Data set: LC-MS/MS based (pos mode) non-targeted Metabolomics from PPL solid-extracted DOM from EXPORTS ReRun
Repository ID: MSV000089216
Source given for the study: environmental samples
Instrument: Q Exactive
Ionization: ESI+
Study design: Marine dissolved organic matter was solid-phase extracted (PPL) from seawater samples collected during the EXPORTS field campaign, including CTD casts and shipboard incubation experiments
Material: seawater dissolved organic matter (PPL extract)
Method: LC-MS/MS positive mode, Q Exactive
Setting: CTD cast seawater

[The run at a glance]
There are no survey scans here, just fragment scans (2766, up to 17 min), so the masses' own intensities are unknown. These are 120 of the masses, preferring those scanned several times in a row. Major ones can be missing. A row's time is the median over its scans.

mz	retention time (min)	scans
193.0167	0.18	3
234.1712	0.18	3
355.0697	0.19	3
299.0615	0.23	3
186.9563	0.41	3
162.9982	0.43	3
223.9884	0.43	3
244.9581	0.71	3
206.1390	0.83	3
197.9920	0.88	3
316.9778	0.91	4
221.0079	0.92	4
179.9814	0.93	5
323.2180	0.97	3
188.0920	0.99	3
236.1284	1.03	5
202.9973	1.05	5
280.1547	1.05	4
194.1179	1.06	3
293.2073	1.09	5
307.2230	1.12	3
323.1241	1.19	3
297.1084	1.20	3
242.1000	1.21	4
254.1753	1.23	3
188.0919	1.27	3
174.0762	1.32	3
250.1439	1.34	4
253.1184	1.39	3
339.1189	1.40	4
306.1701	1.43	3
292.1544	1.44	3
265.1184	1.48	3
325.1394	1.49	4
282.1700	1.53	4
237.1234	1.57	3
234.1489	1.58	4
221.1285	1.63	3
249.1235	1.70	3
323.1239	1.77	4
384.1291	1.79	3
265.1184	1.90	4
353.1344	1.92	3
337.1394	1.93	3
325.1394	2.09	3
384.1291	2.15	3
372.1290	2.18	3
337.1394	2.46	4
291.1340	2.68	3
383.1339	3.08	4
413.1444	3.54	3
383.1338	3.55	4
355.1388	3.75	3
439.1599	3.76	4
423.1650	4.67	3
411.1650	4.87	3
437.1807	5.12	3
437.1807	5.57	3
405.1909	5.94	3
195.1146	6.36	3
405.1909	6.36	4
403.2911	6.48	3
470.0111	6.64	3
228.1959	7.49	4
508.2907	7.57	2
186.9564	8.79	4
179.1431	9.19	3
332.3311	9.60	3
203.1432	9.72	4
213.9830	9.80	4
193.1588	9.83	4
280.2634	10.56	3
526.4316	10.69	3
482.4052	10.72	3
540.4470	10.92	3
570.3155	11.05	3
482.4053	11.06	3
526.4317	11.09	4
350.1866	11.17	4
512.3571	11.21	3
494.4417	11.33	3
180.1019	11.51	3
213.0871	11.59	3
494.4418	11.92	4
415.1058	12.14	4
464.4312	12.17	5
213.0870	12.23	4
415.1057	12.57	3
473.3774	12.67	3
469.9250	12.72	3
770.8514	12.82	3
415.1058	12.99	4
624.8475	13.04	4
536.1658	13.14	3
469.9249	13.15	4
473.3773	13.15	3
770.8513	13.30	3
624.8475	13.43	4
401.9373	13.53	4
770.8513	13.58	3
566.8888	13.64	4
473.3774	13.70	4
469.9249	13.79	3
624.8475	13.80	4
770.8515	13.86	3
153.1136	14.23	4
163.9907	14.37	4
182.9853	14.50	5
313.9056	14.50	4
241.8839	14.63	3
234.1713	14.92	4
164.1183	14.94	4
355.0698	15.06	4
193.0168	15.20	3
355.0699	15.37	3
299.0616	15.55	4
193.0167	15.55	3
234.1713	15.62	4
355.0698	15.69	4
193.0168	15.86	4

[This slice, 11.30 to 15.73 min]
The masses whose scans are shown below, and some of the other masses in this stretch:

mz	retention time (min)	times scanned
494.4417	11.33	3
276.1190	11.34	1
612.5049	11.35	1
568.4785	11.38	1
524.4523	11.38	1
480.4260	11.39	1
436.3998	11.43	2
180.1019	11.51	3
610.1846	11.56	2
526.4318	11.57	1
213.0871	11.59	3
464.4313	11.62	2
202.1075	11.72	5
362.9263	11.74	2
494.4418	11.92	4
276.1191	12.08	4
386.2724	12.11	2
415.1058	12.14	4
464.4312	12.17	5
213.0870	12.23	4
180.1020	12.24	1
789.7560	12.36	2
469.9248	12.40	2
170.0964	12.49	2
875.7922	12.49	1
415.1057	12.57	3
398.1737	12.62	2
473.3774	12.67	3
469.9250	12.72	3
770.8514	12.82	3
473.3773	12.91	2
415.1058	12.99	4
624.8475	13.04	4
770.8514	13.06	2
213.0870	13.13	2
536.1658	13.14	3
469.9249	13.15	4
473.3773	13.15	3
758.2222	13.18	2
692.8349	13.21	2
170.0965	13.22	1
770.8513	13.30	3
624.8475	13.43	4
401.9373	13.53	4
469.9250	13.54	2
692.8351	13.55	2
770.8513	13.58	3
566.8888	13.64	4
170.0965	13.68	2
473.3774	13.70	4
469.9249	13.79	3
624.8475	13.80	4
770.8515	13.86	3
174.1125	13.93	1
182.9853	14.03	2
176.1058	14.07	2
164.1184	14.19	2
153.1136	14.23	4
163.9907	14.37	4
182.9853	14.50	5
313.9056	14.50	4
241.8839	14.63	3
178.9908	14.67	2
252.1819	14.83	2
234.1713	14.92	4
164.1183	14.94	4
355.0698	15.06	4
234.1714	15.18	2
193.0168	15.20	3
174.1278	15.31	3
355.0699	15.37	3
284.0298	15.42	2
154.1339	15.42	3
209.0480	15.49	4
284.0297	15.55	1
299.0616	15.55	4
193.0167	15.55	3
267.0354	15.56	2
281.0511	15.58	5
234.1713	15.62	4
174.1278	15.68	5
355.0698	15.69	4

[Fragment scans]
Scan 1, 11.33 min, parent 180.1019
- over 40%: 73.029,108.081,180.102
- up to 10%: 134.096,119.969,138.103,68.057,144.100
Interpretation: Ion formula C10H14NO2+; adduct and structure open. Estimated probability 1.00.
Assigned peaks:
- 73.029 C3H5O2+
- 108.081 C7H10N+ loss of C3H4O2
- 134.096 C9H12N+ loss of CH2O2
- 180.102 precursor
Candidates for C10H13NO2 [M+H]+, with the chance of each:
- 3-hydroxy-N-(4-methylphenyl)propanamide, Cc1ccc(NC(=O)CCO)cc1 0.07
- 5-(3-hydroxypropionyl)-2,3-dihydro-1H-pyrrolizine, O=C(CCO)c1ccc2n1CCC2 0.03
- none of these 0.90

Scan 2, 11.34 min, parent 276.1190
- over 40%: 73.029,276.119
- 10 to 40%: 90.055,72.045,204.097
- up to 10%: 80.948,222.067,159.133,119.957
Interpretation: Ion formula C10H18N3O6+; adduct and structure open. Estimated probability 0.96.
Assigned peaks:
- 72.045 C3H6NO+
- 73.029 C3H5O2+
- 90.055 C3H8NO2+
- 276.119 precursor

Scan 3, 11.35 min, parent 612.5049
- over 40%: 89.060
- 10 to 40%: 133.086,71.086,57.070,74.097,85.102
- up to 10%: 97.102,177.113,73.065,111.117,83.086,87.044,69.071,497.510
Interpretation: Ion formula C32H70NO9+; adduct and structure open. Estimated probability 0.99. Likely class: Organooxygen compounds.
Assigned peaks:
- 57.070 C4H9+
- 69.071 C5H9+
- 71.086 C5H11+
- 73.065 C4H9O+
- 83.086 C6H11+
- 85.102 C6H13+
- 87.044 C4H7O2+
- 97.102 C7H13+
- 111.117 C8H15+

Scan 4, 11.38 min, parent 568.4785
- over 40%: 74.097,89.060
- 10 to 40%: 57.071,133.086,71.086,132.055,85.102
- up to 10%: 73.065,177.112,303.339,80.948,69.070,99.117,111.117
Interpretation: Ion formula C30H66NO8+; adduct and structure open. Estimated probability 0.97. Likely class: Organooxygen compounds.
Assigned peaks:
- 57.071 C4H9+
- 71.086 C5H11+
- 73.065 C4H9O+
- 85.102 C6H13+

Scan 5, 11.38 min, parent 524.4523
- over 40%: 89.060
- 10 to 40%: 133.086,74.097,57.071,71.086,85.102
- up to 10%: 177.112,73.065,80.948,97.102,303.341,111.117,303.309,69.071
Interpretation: Ion formula C28H62NO7+; adduct and structure open. Estimated probability 0.99. Likely class: Organooxygen compounds.
Assigned peaks:
- 57.071 C4H9+
- 71.086 C5H11+
- 73.065 C4H9O+
- 85.102 C6H13+
- 97.102 C7H13+

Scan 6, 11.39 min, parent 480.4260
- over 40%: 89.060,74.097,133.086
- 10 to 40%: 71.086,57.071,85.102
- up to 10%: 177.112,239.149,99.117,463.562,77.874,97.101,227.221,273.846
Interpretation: Ion formula C26H58NO6+; adduct and structure open. Estimated probability 0.98. Likely class: Organooxygen compounds.
Assigned peaks:
- 57.071 C4H9+
- 71.086 C5H11+
- 85.102 C6H13+
- 99.117 C7H15+
- 239.149 C10H23O6+

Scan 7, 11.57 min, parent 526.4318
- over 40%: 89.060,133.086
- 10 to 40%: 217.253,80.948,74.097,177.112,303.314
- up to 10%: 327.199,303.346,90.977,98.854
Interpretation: Likely formula C27H56O8 ([M+NH4]+, ion C27H60NO8+). Estimated probability 0.93. Likely class: Organooxygen compounds.

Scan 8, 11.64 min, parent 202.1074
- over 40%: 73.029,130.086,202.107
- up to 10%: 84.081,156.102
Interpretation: Ion formula C9H16NO4+; adduct and structure open. Estimated probability 0.99. Likely class: Carboxylic acids and derivatives.
Assigned peaks:
- 73.029 C3H5O2+
- 130.086 C6H12NO2+ loss of C3H4O2
- 202.107 precursor

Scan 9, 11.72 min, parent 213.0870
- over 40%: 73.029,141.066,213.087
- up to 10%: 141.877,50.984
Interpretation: Likely formula C9H12N2O4 ([M+H]+, ion C9H13N2O4+). Estimated probability 0.91.
Assigned peaks:
- 73.029 C3H5O2+
- 141.066 C6H9N2O2+ loss of C3H4O2
- 213.087 precursor

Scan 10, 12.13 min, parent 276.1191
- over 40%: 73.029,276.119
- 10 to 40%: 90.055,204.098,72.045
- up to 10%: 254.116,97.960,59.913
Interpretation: Ion formula C10H18N3O6+; adduct and structure open. Estimated probability 0.96.
Assigned peaks:
- 72.045 C3H6NO+
- 73.029 C3H5O2+
- 90.055 C3H8NO2+
- 204.098 C7H14N3O4+ loss of C3H4O2
- 276.119 precursor

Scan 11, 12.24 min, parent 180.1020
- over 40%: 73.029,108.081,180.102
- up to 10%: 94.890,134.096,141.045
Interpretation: Ion formula C10H14NO2+; adduct and structure open. Estimated probability 1.00.
Assigned peaks:
- 73.029 C3H5O2+
- 108.081 C7H10N+ loss of C3H4O2
- 134.096 C9H12N+ loss of CH2O2
- 180.102 precursor
Candidates for C10H13NO2 [M+H]+, with the chance of each:
- 3-hydroxy-N-(4-methylphenyl)propanamide, Cc1ccc(NC(=O)CCO)cc1 0.07
- 5-(3-hydroxypropionyl)-2,3-dihydro-1H-pyrrolizine, O=C(CCO)c1ccc2n1CCC2 0.03
- none of these 0.90

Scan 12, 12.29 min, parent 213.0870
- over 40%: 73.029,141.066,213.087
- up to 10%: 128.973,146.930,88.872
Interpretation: Likely formula C9H12N2O4 ([M+H]+, ion C9H13N2O4+). Estimated probability 0.91.
Assigned peaks:
- 73.029 C3H5O2+
- 141.066 C6H9N2O2+ loss of C3H4O2
- 213.087 precursor

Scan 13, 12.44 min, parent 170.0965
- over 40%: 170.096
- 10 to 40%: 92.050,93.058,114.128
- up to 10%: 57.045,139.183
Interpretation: Ion formula C12H12N+; adduct and structure open. Estimated probability 1.00. Likely class: Benzene and substituted derivatives.
Assigned peaks:
- 92.050 C6H6N+ loss of C6H6
- 93.058 C6H7N+•
- 170.096 precursor

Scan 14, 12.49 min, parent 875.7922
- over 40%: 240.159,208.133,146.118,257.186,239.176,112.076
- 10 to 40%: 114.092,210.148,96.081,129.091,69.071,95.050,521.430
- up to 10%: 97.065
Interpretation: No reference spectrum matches. No confident formula. By mass alone: 146.118 C7H16NO2+, 129.091 C7H13O2+, 114.092 C6H12NO+, 112.076 C6H10NO+, 97.065 C6H9O+, 96.081 C6H10N+, 95.050 C6H7O+.

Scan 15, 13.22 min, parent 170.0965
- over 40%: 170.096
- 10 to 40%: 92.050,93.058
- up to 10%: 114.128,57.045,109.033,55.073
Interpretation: Ion formula C12H12N+; adduct and structure open. Estimated probability 1.00. Likely class: Benzene and substituted derivatives.
Assigned peaks:
- 92.050 C6H6N+ loss of C6H6
- 93.058 C6H7N+•
- 170.096 precursor

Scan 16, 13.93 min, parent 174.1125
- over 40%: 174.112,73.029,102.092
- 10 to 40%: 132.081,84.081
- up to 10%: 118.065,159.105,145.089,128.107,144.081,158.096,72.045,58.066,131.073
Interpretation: Best ion formula, uncertain: C8H16NO3+. Estimated probability 0.81.
Assigned peaks:
- 73.029 C3H5O2+
- 84.081 C5H10N+ loss of C3H6O3
- 102.092 C5H12NO+ loss of C3H4O2
- 128.107 C7H14NO+ loss of CH2O2
- 174.112 precursor

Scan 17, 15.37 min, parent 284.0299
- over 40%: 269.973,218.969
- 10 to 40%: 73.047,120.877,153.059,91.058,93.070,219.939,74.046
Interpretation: Reads as inorganic or metal-containing ion. Estimated probability 0.80.

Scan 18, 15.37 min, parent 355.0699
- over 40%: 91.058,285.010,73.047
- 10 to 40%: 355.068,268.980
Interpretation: Reads as siloxane background ion. Estimated probability 0.95.

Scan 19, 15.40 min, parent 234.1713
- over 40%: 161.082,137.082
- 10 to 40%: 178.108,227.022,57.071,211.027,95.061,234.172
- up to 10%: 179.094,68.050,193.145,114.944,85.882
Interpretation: Likely formula C12H19N5 ([M+H]+, ion C12H20N5+). Estimated probability 0.75.
Assigned peaks:
- 57.071 C4H9+
- 68.050 C4H6N+
- 95.061 C5H7N2+
- 137.082 C6H9N4+ loss of C6H11N
- 161.082 C8H9N4+ loss of C4H11N
- 178.108 C8H12N5+ loss of C4H8
- 193.145 C10H17N4+ loss of C2H3N
- 234.172 precursor

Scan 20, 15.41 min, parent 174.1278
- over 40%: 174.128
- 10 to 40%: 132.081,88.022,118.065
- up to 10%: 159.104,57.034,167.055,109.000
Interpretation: Tentatively 2,2,4-Trimethyl-1,2-dihydroquinoline, CC1=CC(C)(C)Nc2ccccc21 (C12H15N, [M+H]+). Estimated probability 0.69.
Assigned peaks:
- 118.065 C8H8N+ loss of C4H8
- 132.081 C9H10N+ loss of C3H6
- 159.104 C11H13N+•
- 174.128 precursor
Candidates for C12H15N [M+H]+, with the chance of each:
- 2,2,4-Trimethyl-1,2-dihydroquinoline, CC1=CC(C)(C)Nc2ccccc21 0.69
- none of these 0.31

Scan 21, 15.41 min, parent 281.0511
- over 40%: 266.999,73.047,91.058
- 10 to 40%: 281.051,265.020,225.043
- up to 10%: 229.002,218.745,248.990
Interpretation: Reads as siloxane background ion. Estimated probability 0.95.

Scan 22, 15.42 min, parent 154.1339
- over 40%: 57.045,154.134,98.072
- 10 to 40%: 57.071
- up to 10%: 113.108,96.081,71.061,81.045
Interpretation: Likely formula C8H15N3 ([M+H]+, ion C8H16N3+). Estimated probability 0.89.
Assigned peaks:
- 57.045 C2H5N2+ loss of C6H11N
- 57.071 C4H9+ loss of C4H7N3
- 96.081 C6H10N+ loss of C2H6N2
- 98.072 C4H8N3+ loss of C4H8
- 113.108 C6H13N2+ loss of C2H3N
- 154.134 precursor

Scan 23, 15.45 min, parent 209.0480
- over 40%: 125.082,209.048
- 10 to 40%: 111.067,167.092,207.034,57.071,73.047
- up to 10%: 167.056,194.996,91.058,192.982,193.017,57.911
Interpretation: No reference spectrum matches. No confident formula. By mass alone: 111.067 C4H7N4+.

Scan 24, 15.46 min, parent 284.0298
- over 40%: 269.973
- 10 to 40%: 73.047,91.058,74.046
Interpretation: Reads as inorganic or metal-containing ion. This scan alone may not settle the call. Estimated probability 0.78.

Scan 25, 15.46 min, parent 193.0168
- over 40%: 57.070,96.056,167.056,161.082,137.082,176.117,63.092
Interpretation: Reads as siloxane background ion. This scan alone may not settle the call. Estimated probability 0.93.

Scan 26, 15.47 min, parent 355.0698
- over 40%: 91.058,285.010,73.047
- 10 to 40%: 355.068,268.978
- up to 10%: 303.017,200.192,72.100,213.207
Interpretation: Reads as siloxane background ion. Estimated probability 0.95.

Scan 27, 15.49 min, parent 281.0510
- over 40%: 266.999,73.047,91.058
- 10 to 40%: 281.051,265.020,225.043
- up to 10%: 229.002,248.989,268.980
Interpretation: Reads as siloxane background ion. Estimated probability 0.95.

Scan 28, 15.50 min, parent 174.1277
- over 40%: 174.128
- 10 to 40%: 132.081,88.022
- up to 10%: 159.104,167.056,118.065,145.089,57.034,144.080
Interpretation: [M+H]+ of C12H15N, probably 2,2,4-Trimethyl-1,2-dihydroquinoline, CC1=CC(C)(C)Nc2ccccc21. Estimated probability 0.70.
Assigned peaks:
- 118.065 C8H8N+ loss of C4H8
- 132.081 C9H10N+ loss of C3H6
- 145.089 C10H11N+•
- 159.104 C11H13N+•
- 174.128 precursor
Candidates for C12H15N [M+H]+, with the chance of each:
- 2,2,4-Trimethyl-1,2-dihydroquinoline, CC1=CC(C)(C)Nc2ccccc21 0.70
- none of these 0.30

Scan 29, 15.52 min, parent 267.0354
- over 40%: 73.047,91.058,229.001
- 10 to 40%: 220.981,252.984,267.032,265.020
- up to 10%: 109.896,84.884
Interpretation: Probably not a sample metabolite as such: iron adduct ion, FeC8H19O4S+. This scan alone may not settle the call. Estimated probability 0.83.

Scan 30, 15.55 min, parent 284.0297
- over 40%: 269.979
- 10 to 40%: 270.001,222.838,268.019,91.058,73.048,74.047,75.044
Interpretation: Reads as inorganic or metal-containing ion. This scan alone may not settle the call. Estimated probability 0.78.

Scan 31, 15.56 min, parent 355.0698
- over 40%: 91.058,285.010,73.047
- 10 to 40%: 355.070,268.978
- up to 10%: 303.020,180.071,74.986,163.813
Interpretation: Reads as siloxane background ion. Estimated probability 0.95.

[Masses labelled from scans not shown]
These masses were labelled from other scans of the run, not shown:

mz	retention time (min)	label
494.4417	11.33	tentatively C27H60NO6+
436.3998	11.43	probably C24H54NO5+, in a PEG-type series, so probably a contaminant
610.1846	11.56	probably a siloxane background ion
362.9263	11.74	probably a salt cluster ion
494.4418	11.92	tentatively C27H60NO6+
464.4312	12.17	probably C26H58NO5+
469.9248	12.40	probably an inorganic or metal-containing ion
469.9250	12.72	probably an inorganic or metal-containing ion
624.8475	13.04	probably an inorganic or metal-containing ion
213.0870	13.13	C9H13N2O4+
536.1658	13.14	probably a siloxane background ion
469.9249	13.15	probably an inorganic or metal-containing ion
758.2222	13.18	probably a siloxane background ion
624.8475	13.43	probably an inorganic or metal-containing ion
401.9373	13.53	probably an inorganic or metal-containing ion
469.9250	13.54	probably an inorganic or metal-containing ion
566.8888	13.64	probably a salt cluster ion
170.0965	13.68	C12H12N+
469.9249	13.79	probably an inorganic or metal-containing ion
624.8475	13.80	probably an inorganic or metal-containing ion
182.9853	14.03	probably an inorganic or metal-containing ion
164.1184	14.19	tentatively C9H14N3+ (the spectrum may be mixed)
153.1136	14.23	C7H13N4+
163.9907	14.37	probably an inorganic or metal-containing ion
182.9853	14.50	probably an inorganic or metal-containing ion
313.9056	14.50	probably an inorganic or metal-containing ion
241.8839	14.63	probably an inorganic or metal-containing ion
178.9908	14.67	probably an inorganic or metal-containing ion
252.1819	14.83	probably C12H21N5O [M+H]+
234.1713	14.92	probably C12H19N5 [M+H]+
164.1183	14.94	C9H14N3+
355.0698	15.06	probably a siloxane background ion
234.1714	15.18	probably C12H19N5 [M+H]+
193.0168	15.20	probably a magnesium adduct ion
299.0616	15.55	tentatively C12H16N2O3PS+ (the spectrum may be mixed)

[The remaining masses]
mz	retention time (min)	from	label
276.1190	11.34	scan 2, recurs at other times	C10H18N3O6+ (perhaps background, or a peak's tail)
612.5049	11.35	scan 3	C32H70NO9+, in a PEG-type series, so probably a contaminant
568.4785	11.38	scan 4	C30H66NO8+, in a PEG-type series, so probably a contaminant
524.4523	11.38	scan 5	C28H62NO7+, in a PEG-type series, so probably a contaminant
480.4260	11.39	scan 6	C26H58NO6+, in a PEG-type series, so probably a contaminant
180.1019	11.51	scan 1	C10H14NO2+
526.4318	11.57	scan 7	probably C27H56O8 [M+NH4]+, in a PEG-type series, so probably a contaminant
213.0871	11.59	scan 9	probably C9H12N2O4 [M+H]+
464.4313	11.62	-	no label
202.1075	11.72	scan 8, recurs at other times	C9H16NO4+ (perhaps background, or a peak's tail)
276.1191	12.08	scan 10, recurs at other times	C10H18N3O6+ (perhaps background, or a peak's tail)
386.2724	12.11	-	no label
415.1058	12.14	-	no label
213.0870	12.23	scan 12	probably C9H12N2O4 [M+H]+
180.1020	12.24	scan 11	C10H14NO2+
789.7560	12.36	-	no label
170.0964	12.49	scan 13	C12H12N+
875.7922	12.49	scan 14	no label
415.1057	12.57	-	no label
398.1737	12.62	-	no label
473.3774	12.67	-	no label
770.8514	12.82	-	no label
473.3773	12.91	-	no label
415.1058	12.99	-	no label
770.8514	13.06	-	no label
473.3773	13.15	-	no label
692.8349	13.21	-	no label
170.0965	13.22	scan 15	C12H12N+
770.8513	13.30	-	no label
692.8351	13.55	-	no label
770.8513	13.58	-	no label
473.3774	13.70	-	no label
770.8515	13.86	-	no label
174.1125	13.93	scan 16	tentatively C8H16NO3+
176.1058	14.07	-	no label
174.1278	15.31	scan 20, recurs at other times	tentatively 2,2,4-Trimethyl-1,2-dihydroquinoline, C12H15N [M+H]+, usually a lab contaminant (perhaps background, or a peak's tail)
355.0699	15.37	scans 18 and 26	probably a siloxane background ion
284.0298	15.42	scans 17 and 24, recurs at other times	probably an inorganic or metal-containing ion (perhaps background, or a peak's tail)
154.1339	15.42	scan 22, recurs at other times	probably C8H15N3 [M+H]+ (perhaps background, or a peak's tail)
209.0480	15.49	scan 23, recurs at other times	no label (perhaps background, or a peak's tail)
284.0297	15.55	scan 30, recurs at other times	probably an inorganic or metal-containing ion (perhaps background, or a peak's tail)
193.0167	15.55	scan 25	probably a siloxane background ion
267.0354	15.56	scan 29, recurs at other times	probably an iron adduct ion (perhaps background, or a peak's tail)
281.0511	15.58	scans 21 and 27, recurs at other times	probably a siloxane background ion (perhaps background, or a peak's tail)
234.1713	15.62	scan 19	probably C12H19N5 [M+H]+
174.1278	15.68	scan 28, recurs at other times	likely 2,2,4-Trimethyl-1,2-dihydroquinoline, C12H15N [M+H]+, usually a lab contaminant (perhaps background, or a peak's tail)
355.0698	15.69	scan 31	probably a siloxane background ion